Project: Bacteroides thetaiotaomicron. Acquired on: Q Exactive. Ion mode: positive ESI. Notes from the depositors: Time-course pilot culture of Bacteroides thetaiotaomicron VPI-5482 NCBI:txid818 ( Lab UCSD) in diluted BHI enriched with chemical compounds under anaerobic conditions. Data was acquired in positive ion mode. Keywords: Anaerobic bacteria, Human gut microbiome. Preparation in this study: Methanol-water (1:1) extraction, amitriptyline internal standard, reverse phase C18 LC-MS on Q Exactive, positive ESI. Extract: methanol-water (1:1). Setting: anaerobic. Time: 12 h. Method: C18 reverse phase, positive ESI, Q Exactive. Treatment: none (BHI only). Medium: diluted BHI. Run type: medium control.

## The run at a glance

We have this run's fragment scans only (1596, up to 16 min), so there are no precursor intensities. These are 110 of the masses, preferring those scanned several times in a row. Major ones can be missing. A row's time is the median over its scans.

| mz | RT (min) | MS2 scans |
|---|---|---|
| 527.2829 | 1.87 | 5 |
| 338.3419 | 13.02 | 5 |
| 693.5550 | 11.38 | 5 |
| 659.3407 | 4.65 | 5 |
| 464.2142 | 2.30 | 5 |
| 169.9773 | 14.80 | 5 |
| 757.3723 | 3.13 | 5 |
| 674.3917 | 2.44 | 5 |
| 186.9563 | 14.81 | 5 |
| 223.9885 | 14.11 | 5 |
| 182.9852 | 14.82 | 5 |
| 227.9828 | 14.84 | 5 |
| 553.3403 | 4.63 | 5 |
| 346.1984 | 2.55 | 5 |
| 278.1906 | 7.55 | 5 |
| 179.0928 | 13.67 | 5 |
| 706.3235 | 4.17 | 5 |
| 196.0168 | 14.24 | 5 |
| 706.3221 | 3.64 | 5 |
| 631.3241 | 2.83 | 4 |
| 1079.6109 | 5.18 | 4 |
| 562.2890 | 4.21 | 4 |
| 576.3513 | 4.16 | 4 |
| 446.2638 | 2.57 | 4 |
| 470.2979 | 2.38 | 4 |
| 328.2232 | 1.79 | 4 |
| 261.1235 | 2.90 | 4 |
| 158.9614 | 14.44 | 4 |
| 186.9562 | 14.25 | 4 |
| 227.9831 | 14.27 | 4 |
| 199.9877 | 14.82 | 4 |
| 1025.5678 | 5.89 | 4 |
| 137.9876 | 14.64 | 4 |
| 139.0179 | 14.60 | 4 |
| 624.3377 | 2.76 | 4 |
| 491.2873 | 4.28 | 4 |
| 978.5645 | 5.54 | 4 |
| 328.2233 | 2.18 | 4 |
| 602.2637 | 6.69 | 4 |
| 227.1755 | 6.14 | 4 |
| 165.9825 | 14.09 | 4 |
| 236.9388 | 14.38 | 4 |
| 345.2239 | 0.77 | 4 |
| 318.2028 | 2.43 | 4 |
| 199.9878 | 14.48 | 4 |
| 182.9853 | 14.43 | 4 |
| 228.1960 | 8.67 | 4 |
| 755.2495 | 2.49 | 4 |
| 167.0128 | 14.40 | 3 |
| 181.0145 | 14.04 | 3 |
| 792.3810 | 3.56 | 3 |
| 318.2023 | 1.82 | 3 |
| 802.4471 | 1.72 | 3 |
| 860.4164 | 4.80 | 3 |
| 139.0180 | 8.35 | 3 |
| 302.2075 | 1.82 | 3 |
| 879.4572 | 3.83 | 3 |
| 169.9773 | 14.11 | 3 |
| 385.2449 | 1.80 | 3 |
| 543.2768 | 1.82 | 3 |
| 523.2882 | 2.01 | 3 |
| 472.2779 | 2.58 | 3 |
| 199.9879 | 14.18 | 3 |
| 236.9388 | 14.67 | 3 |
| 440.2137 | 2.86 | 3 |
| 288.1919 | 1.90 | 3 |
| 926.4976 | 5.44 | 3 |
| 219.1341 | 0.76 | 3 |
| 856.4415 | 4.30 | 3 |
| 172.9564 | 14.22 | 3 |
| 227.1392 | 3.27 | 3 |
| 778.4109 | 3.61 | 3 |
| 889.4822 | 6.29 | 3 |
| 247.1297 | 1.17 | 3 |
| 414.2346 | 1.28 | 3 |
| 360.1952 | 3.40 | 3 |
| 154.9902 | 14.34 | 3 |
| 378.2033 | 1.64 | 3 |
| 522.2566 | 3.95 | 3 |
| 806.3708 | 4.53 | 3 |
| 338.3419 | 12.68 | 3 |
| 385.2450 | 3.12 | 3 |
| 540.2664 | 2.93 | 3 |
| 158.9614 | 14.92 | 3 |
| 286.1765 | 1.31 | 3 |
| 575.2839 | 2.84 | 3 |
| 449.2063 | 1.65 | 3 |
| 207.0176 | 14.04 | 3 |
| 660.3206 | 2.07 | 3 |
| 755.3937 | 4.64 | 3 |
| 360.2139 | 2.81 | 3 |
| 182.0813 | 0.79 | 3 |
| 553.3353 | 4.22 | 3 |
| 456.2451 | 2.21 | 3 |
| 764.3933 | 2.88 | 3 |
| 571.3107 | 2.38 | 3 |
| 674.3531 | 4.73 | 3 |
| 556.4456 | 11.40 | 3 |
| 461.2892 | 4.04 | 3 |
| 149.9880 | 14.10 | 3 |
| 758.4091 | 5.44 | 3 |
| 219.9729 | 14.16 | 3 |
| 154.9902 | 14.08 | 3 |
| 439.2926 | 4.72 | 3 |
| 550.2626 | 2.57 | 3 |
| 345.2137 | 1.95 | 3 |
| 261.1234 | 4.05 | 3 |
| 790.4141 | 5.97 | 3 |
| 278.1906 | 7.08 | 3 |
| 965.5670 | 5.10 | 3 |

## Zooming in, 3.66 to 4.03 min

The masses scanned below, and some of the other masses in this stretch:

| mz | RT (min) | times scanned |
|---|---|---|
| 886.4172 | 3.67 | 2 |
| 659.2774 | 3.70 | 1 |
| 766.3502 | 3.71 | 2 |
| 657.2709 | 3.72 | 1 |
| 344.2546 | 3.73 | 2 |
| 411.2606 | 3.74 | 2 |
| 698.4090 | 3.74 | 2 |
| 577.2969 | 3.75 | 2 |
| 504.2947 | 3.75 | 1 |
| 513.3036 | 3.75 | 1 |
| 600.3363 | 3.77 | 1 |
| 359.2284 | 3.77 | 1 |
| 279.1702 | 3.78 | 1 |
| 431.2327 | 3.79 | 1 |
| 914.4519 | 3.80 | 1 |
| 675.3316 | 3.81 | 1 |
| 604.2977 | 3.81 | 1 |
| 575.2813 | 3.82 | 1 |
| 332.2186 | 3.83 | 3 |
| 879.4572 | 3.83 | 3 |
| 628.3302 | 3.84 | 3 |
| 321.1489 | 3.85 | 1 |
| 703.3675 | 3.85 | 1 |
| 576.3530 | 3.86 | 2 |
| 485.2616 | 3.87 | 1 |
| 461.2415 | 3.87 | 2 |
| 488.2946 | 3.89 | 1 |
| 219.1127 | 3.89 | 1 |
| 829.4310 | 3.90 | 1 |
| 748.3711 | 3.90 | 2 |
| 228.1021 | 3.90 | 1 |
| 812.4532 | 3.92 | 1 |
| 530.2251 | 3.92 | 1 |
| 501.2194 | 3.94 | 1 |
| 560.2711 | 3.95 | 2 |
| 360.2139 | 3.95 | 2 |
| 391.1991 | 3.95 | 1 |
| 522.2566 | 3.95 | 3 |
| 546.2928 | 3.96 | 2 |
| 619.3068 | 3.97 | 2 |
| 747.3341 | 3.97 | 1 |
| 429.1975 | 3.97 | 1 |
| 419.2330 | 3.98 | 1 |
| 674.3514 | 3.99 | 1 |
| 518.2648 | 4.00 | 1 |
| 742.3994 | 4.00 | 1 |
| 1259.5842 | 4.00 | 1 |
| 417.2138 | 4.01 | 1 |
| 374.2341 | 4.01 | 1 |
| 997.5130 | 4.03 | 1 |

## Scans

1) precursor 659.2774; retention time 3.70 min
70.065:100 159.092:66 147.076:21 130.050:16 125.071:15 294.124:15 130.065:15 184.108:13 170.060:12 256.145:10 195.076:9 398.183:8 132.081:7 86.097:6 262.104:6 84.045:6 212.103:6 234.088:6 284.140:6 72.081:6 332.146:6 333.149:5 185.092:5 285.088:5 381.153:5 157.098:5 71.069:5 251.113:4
[M+H]+ of C29H38N8O10; probably NC(=O)CCC(NC(=O)C(CC(=O)O)NC(=O)C(Cc1c[nH]c2ccccc12)NC(=O)C1CCCN1C(=O)C(N)CC(N)=O)C(=O)O or a near isomer. Confidence 0.75.
Annotated peaks:
70.065 C4H8N+
72.081 C4H10N+
84.045 C4H6NO+
86.097 C5H12N+
125.071 C6H9N2O+
130.050 C5H8NO3+
130.065 C9H8N+
132.081 C9H10N+
147.076 C5H11N2O3+
157.098 C7H13N2O2+
159.092 C10H11N2+
170.060 C11H8NO+
184.108 C8H14N3O2+
185.092 C8H13N2O3+
195.076 C9H11N2O3+
212.103 C9H14N3O3+
234.088 C11H12N3O3+
256.145 C15H18N3O+
284.140 C16H18N3O2+
294.124 C17H16N3O2+
398.183 C20H24N5O4+

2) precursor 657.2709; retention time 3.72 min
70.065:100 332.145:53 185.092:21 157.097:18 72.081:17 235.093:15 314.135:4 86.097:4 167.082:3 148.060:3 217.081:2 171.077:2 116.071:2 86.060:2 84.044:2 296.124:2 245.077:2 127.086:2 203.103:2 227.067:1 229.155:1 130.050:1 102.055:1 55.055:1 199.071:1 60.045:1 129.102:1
Ion formula probably C27H41N6O13+. Confidence 0.52.
Annotated peaks:
70.065 C4H8N+
72.081 C4H10N+
86.097 C5H12N+
157.097 C7H13N2O2+
185.092 C8H13N2O3+
235.093 C8H15N2O6+
314.135 C13H20N3O6+
332.145 C13H22N3O7+

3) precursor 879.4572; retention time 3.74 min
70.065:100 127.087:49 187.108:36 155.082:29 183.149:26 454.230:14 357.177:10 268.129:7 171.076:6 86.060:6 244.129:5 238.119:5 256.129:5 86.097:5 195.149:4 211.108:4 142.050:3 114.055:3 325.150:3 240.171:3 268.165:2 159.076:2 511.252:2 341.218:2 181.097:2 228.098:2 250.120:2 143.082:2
Ion formula probably C39H63N10O13+. Confidence 0.66.
Annotated peaks:
70.065 C4H8N+
86.060 C4H8NO+
86.097 C5H12N+
127.087 C6H11N2O+
155.082 C7H11N2O2+
171.076 C7H11N2O3+
183.149 C10H19N2O+
187.108 C8H15N2O3+
238.119 C11H16N3O3+
244.129 C10H18N3O4+
256.129 C11H18N3O4+
268.129 C12H18N3O4+

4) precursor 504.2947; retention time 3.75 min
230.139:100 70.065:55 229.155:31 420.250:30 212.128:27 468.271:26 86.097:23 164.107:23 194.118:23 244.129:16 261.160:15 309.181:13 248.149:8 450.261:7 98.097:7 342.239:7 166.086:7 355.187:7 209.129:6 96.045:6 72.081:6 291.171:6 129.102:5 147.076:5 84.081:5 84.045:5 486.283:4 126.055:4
Fragments with one fitting formula: 164.107 C10H14NO+, 147.076 C5H11N2O3+, 129.102 C6H13N2O+, 98.097 C6H12N+, 96.045 C5H6NO+, 86.097 C5H12N+, 84.081 C5H10N+, 72.081 C4H10N+, 70.065 C4H8N+. Often a marker: 86.097 (leucine or isoleucine immonium), 70.065 (proline immonium); isomers are possible.

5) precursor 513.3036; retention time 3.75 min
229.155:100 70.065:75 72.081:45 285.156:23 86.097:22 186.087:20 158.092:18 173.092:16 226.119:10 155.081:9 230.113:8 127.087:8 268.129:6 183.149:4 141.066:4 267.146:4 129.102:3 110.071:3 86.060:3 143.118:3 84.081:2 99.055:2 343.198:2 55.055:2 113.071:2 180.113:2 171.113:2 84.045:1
Ion formula probably C23H41N6O7+. Confidence 0.59.
Annotated peaks:
70.065 C4H8N+
72.081 C4H10N+
86.097 C5H12N+
127.087 C6H11N2O+
155.081 C7H11N2O2+
158.092 C6H12N3O2+
173.092 C7H13N2O3+
183.149 C10H19N2O+
186.087 C7H12N3O3+
226.119 C10H16N3O3+
229.155 C11H21N2O3+
230.113 C9H16N3O4+
268.129 C12H18N3O4+
285.156 C12H21N4O4+

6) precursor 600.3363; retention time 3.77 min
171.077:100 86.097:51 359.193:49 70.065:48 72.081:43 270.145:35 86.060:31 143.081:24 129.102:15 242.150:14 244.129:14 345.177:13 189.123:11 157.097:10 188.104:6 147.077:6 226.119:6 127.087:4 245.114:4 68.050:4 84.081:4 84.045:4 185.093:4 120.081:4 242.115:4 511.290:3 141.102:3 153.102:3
Likely formula C26H45N7O9 ([M+H]+, ion C26H46N7O9+). Confidence 0.88.
Annotated peaks:
70.065 C4H8N+
72.081 C4H10N+
86.060 C4H8NO+
86.097 C5H12N+
127.087 C6H11N2O+
129.102 C6H13N2O+
143.081 C6H11N2O2+
147.077 C5H11N2O3+
157.097 C7H13N2O2+
171.077 C7H11N2O3+
188.104 C7H14N3O3+
189.123 C8H17N2O3+
226.119 C10H16N3O3+
242.150 C11H20N3O3+
244.129 C10H18N3O4+
270.145 C12H20N3O4+
345.177 C14H25N4O6+
359.193 C15H27N4O6+

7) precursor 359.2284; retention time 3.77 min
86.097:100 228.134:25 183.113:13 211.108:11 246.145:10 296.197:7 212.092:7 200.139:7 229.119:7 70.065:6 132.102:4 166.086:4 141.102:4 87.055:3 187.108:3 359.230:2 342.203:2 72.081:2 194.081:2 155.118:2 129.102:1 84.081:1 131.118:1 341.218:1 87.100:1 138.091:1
[M+H]+ of C16H30N4O5; a weak lead is Leu-Asn-Ile, CCC(C)C(NC(=O)C(CC(N)=O)NC(=O)C(N)CC(C)C)C(=O)O or something close to it. Confidence 0.52.
Annotated peaks:
70.065 C4H8N+
86.097 C5H12N+
132.102 C6H14NO2+
183.113 C9H15N2O2+ (loss of C7H16N2O3)
200.139 C9H18N3O2+ (loss of C7H13NO3)
211.108 C10H15N2O3+ (loss of C6H16N2O2)
212.092 C10H14NO4+ (loss of C6H17N3O)
228.134 C10H18N3O3+ (loss of C6H13NO2)
229.119 C10H17N2O4+ (loss of C6H14N2O)
246.145 C10H20N3O4+ (loss of C6H11NO)
296.197 C15H26N3O3+ (loss of CH5NO2)
359.230 C16H31N4O5+ (precursor)
Structure candidates for C16H30N4O5 [M+H]+, most likely first:
Leu-Asn-Ile, CCC(C)C(NC(=O)C(CC(N)=O)NC(=O)C(N)CC(C)C)C(=O)O: 17%
Ile-Asn-Ile, CCC(C)C(N)C(=O)NC(CC(N)=O)C(=O)NC(C(=O)O)C(C)CC: 12%
Ile-Asn-Leu, CCC(C)C(N)C(=O)NC(CC(N)=O)C(=O)NC(CC(C)C)C(=O)O: 7%
Leu-Asn-Leu, CC(C)CC(N)C(=O)NC(CC(N)=O)C(=O)NC(CC(C)C)C(=O)O: 6%
not listed: 58%

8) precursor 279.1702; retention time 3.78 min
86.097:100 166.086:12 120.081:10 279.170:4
[M+H]+ of C15H22N2O3; a weak lead is H-Leu-Phe-OH, CC(C)CC(N)C(=O)NC(Cc1ccccc1)C(=O)O or something close to it. Confidence 0.53. Likely class: Carboxylic acids and derivatives.
Annotated peaks:
86.097 C5H12N+ (loss of C10H11NO3)
120.081 C8H10N+ (loss of C7H13NO3)
166.086 C9H12NO2+ (loss of C6H11NO)
279.170 C15H23N2O3+ (precursor)

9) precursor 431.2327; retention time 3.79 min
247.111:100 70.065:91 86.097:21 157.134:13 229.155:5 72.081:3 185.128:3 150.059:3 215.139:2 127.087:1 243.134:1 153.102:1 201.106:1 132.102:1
Likely formula C19H34N4O5S ([M+H]+, ion C19H35N4O5S+). Confidence 1.00. Likely class: Polypeptides.
Annotated peaks:
70.065 C4H8N+
86.097 C5H12N+
157.134 C8H17N2O+
229.155 C11H21N2O3+
247.111 C10H19N2O3S+ (loss of C9H16N2O2)
Structure candidates for C19H34N4O5S [M+H]+, most likely first:
CCC(C)C(NC(=O)C(C)N)C(=O)N1CCCC1C(=O)NC(CCSC)C(=O)O: 26%
CSCCC(NC(=O)C1CCCN1C(=O)C(CC(C)C)NC(=O)C(C)N)C(=O)O: 16%
not listed: 58%

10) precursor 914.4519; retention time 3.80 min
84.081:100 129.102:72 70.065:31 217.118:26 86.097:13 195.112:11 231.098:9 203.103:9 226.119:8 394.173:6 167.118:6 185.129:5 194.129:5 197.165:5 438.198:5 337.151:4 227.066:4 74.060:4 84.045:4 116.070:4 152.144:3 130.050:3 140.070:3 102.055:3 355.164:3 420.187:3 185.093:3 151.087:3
Fragments with one fitting formula: 167.118 C9H15N2O+, 129.102 C6H13N2O+, 86.097 C5H12N+, 84.081 C5H10N+, 70.065 C4H8N+. Often a marker: 84.081 (lysine or pipecolate immonium), 70.065 (proline immonium); isomers are possible.

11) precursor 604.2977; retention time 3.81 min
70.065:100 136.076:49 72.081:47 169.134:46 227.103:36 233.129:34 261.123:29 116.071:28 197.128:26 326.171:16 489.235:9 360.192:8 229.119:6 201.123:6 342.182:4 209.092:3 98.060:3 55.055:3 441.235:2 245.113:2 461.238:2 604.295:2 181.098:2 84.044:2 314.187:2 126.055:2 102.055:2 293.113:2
[M+H]+ of C29H41N5O9; probably beta-casochemotide-1, CC(C)C(NC(=O)C1CCCN1C(=O)C(N)Cc1ccc(O)cc1)C(=O)NC(CCC(=O)O)C(=O)N1CCCC1C(=O)O or a near isomer. Confidence 0.77.
Annotated peaks:
70.065 C4H8N+
72.081 C4H10N+
116.071 C5H10NO2+
136.076 C8H10NO+
169.134 C9H17N2O+
197.128 C10H17N2O2+
201.123 C9H17N2O3+
227.103 C10H15N2O4+
229.119 C10H17N2O4+
233.129 C13H17N2O2+
261.123 C14H17N2O3+
326.171 C15H24N3O5+
342.182 C19H24N3O3+
360.192 C19H26N3O4+
489.235 C24H33N4O7+ (loss of C5H9NO2)
604.295 C29H42N5O9+ (precursor)

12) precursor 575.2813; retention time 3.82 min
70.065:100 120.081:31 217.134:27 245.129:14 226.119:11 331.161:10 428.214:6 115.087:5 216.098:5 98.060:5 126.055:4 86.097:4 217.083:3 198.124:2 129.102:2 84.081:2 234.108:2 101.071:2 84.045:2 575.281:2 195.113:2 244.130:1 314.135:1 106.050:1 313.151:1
[M+H]+ of C27H38N6O8; probably NC(=O)CCC(NC(=O)C1CCCN1C(=O)C1CCCN1C(=O)C(N)Cc1ccccc1)C(=O)NC(CO)C(=O)O or a near isomer. Confidence 0.74. Likely class: Polypeptides.
Annotated peaks:
70.065 C4H8N+
98.060 C5H8NO+
115.087 C5H11N2O+
120.081 C8H10N+
126.055 C6H8NO2+
216.098 C8H14N3O4+
217.134 C13H17N2O+
226.119 C10H16N3O3+
245.129 C14H17N2O2+
331.161 C13H23N4O6+
428.214 C18H30N5O7+ (loss of C9H9NO)
575.281 C27H39N6O8+ (precursor)

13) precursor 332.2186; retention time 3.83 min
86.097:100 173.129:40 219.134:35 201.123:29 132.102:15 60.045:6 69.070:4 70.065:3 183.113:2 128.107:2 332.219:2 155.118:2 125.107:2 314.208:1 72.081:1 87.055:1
Likely formula C15H29N3O5 ([M+H]+, ion C15H30N3O5+). Confidence 1.00.
Annotated peaks:
60.045 C2H6NO+
86.097 C5H12N+
132.102 C6H14NO2+
173.129 C8H17N2O2+ (loss of C7H13NO3)
201.123 C9H17N2O3+ (loss of C6H13NO2)
219.134 C9H19N2O4+ (loss of C6H11NO)
332.219 C15H30N3O5+ (precursor)
Structure candidates for C15H29N3O5 [M+H]+, most likely first:
Ile-Ser-Ile, CCC(C)C(N)C(=O)NC(CO)C(=O)NC(C(=O)O)C(C)CC: 11%
Leu-Ser-Leu, CC(C)CC(N)C(=O)NC(CO)C(=O)NC(CC(C)C)C(=O)O: 6%
Ile-Ser-Leu, CCC(C)C(N)C(=O)NC(CO)C(=O)NC(CC(C)C)C(=O)O: 4%
Leu-Ser-Ile, CCC(C)C(NC(=O)C(CO)NC(=O)C(N)CC(C)C)C(=O)O: 4%
not listed: 75%

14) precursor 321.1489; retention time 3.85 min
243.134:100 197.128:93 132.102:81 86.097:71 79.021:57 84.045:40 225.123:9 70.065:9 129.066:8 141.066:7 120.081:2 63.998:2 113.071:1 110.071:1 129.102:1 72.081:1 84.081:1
Ion formula probably C13H25N2O5S+. Confidence 0.82. Likely class: Carboxylic acids and derivatives.
Annotated peaks:
70.065 C4H8N+
79.021 C2H7OS+
84.045 C4H6NO+
86.097 C5H12N+
129.066 C5H9N2O2+ (loss of C8H16O3S)
132.102 C6H14NO2+ (loss of C7H11NO3S)
141.066 C6H9N2O2+ (loss of C7H16O3S)
197.128 C10H17N2O2+ (loss of C3H8O3S)
225.123 C11H17N2O3+
243.134 C11H19N2O4+ (loss of C2H6OS)

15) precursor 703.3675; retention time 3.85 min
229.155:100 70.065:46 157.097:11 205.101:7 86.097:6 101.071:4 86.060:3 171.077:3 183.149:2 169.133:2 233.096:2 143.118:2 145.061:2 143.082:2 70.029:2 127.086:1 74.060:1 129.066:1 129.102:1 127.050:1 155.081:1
Ion formula probably C32H52N6NaO10+. This ion alone may not settle the call. Confidence 0.66.
Annotated peaks:
70.065 C4H8N+
86.097 C5H12N+
157.097 C7H13N2O2+
205.101 C16H13+
229.155 C11H21N2O3+

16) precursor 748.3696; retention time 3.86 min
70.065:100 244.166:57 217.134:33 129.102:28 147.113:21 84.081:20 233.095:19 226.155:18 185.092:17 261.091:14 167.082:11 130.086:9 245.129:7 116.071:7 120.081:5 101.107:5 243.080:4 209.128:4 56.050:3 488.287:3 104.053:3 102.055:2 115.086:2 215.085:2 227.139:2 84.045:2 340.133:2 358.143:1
[M+H]+ of C35H53N7O9S; probably CSCCC(NC(=O)C(N)CCC(=O)O)C(=O)N1CCCC1C(=O)NC(Cc1ccccc1)C(=O)N1CCCC1C(=O)NC(CCCCN)C(=O)O or a near isomer. Confidence 0.78. Likely class: Polypeptides.
Annotated peaks:
70.065 C4H8N+
84.081 C5H10N+
101.107 C5H13N2+
116.071 C5H10NO2+
120.081 C8H10N+
129.102 C6H13N2O+
130.086 C6H12NO2+
147.113 C6H15N2O2+
167.082 C8H11N2O2+
185.092 C8H13N2O3+
217.134 C13H17N2O+
226.155 C11H20N3O2+
244.166 C11H22N3O3+
245.129 C14H17N2O2+

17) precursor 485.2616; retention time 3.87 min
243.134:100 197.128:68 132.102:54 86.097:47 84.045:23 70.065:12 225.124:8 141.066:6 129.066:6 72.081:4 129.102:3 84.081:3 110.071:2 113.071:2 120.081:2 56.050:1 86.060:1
Ion formula probably C22H37N4O8+. Confidence 0.90.
Annotated peaks:
70.065 C4H8N+
84.045 C4H6NO+
86.097 C5H12N+
129.066 C5H9N2O2+
132.102 C6H14NO2+
141.066 C6H9N2O2+
197.128 C10H17N2O2+
225.124 C11H17N2O3+
243.134 C11H19N2O4+

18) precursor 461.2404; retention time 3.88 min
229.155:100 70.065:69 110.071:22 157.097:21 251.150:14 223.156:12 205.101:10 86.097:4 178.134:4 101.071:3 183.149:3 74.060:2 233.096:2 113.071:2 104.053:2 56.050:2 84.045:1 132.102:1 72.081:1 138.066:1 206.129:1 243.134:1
Fragments with one fitting formula: 157.097 C7H13N2O2+, 110.071 C5H8N3+, 70.065 C4H8N+. Often a marker: 110.071 (histidine immonium), 70.065 (proline immonium); isomers are possible. Tentative formulas, best first: C23H33N4O6+, score 0.21.

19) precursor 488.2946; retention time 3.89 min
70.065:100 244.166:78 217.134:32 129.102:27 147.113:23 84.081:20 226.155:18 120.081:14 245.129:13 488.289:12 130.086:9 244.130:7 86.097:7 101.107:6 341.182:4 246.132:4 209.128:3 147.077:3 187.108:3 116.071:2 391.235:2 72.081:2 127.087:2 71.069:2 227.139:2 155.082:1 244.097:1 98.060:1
Fragments with one fitting formula: 147.113 C6H15N2O2+, 130.086 C6H12NO2+, 129.102 C6H13N2O+, 120.081 C8H10N+, 101.107 C5H13N2+, 86.097 C5H12N+, 84.081 C5H10N+, 70.065 C4H8N+. Often a marker: 84.081 (lysine or pipecolate immonium), 70.065 (proline immonium); isomers are possible. Tentative formulas, best first: C27H42N3O3S+, score 0.15.

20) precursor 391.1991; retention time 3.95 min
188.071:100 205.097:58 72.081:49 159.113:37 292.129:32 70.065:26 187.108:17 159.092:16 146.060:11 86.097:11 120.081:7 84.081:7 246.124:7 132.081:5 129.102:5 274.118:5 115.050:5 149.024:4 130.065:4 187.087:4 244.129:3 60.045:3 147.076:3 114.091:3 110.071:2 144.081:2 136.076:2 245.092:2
Likely formula C19H26N4O5 ([M+H]+, ion C19H27N4O5+). Confidence 0.99.
Annotated peaks:
70.065 C4H8N+
72.081 C4H10N+
84.081 C5H10N+
86.097 C5H12N+
115.050 C4H7N2O2+
120.081 C8H10N+
129.102 C6H13N2O+
130.065 C9H8N+
132.081 C9H10N+
146.060 C9H8NO+
149.024 C8H5O3+
159.092 C10H11N2+
159.113 C7H15N2O2+
187.108 C8H15N2O3+
188.071 C11H10NO2+
205.097 C11H13N2O2+ (loss of C8H14N2O3)
246.124 C13H16N3O2+ (loss of C6H11NO3)
274.118 C14H16N3O3+ (loss of C5H11NO2)
292.129 C14H18N3O4+ (loss of C5H9NO)
Structure candidates for C19H26N4O5 [M+H]+, most likely first:
CC(C)C(N)C(=O)NC(CO)C(=O)NC(Cc1c[nH]c2ccccc12)C(=O)O: 21%
CC(C)C(NC(=O)C(N)CO)C(=O)NC(Cc1c[nH]c2ccccc12)C(=O)O: 3%
not listed: 76%

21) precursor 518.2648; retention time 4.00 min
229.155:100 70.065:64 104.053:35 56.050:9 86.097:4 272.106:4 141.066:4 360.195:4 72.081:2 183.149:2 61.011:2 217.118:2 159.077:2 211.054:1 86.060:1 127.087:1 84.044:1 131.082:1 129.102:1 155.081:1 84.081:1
Likely formula C22H39N5O7S ([M+H]+, ion C22H40N5O7S+). Confidence 0.99.
Annotated peaks:
56.050 C3H6N+
70.065 C4H8N+
86.097 C5H12N+
104.053 C4H10NS+
229.155 C11H21N2O3+

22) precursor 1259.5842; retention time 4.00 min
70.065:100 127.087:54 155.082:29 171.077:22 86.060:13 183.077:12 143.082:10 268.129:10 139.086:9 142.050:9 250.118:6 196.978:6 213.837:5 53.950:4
Fragments with one fitting formula: 171.077 C7H11N2O3+, 155.082 C7H11N2O2+, 143.082 C6H11N2O2+, 142.050 C6H8NO3+, 127.087 C6H11N2O+, 86.060 C4H8NO+, 70.065 C4H8N+. Often a marker: 70.065 (proline immonium); isomers are possible.

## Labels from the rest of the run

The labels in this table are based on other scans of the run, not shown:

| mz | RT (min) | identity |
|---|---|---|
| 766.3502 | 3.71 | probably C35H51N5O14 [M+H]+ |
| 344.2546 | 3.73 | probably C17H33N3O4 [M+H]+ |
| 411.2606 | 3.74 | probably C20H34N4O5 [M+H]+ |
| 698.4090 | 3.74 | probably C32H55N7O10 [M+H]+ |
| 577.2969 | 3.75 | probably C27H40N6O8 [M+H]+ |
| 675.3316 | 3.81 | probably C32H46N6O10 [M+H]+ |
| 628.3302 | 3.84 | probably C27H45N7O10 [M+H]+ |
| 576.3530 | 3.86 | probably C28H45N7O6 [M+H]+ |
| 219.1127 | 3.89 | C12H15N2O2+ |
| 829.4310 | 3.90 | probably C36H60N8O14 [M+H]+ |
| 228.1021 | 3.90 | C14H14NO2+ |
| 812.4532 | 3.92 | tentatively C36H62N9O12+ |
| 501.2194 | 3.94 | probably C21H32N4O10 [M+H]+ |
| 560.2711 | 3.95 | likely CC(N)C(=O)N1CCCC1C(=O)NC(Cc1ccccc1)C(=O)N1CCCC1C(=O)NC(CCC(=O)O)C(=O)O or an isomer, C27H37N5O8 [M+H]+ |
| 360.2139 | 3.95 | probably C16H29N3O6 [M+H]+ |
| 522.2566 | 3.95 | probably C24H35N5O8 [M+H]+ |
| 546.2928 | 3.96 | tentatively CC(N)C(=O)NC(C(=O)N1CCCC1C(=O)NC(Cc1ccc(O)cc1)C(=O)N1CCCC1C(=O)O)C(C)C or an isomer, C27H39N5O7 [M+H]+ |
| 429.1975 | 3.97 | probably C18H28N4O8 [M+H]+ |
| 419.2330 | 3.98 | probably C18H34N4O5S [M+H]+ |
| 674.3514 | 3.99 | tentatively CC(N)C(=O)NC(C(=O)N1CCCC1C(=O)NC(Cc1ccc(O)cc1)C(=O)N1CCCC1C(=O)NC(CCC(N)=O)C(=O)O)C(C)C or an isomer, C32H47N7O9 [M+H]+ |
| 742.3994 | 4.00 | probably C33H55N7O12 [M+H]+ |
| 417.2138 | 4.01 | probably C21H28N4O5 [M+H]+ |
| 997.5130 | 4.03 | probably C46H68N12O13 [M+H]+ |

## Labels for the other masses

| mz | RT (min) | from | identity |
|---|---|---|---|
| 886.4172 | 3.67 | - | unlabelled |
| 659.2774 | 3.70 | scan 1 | likely NC(=O)CCC(NC(=O)C(CC(=O)O)NC(=O)C(Cc1c[nH]c2ccccc12)NC(=O)C1CCCN1C(=O)C(N)CC(N)=O)C(=O)O or an isomer, C29H38N8O10 [M+H]+ |
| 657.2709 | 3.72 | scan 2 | tentatively C27H41N6O13+ |
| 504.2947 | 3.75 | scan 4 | unlabelled |
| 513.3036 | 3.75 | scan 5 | tentatively C23H41N6O7+ |
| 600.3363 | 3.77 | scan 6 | probably C26H45N7O9 [M+H]+ |
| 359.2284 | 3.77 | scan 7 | tentatively Leu-Asn-Ile or an isomer, C16H30N4O5 [M+H]+ |
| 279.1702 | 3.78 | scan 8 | tentatively H-Leu-Phe-OH or an isomer, C15H22N2O3 [M+H]+ |
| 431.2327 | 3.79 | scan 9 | probably C19H34N4O5S [M+H]+ |
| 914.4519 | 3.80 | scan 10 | unlabelled |
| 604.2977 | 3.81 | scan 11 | likely beta-casochemotide-1 or an isomer, C29H41N5O9 [M+H]+ |
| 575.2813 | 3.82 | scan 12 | likely NC(=O)CCC(NC(=O)C1CCCN1C(=O)C1CCCN1C(=O)C(N)Cc1ccccc1)C(=O)NC(CO)C(=O)O or an isomer, C27H38N6O8 [M+H]+ |
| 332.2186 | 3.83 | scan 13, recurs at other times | probably C15H29N3O5 [M+H]+ (perhaps background, or a peak's tail) |
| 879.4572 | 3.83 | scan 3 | tentatively C39H63N10O13+ |
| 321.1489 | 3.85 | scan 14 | tentatively C13H25N2O5S+ |
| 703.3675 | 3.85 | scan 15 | tentatively C32H52N6NaO10+ |
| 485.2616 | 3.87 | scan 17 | tentatively C22H37N4O8+ |
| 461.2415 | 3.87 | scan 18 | unlabelled |
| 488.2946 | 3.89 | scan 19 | unlabelled |
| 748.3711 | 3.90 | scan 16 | likely CSCCC(NC(=O)C(N)CCC(=O)O)C(=O)N1CCCC1C(=O)NC(Cc1ccccc1)C(=O)N1CCCC1C(=O)NC(CCCCN)C(=O)O or an isomer, C35H53N7O9S [M+H]+ |
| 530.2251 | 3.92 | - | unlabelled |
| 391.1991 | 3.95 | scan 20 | probably C19H26N4O5 [M+H]+ |
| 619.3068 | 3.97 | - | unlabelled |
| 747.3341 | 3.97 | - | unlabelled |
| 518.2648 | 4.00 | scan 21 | probably C22H39N5O7S [M+H]+ |
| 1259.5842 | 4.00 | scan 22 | unlabelled |
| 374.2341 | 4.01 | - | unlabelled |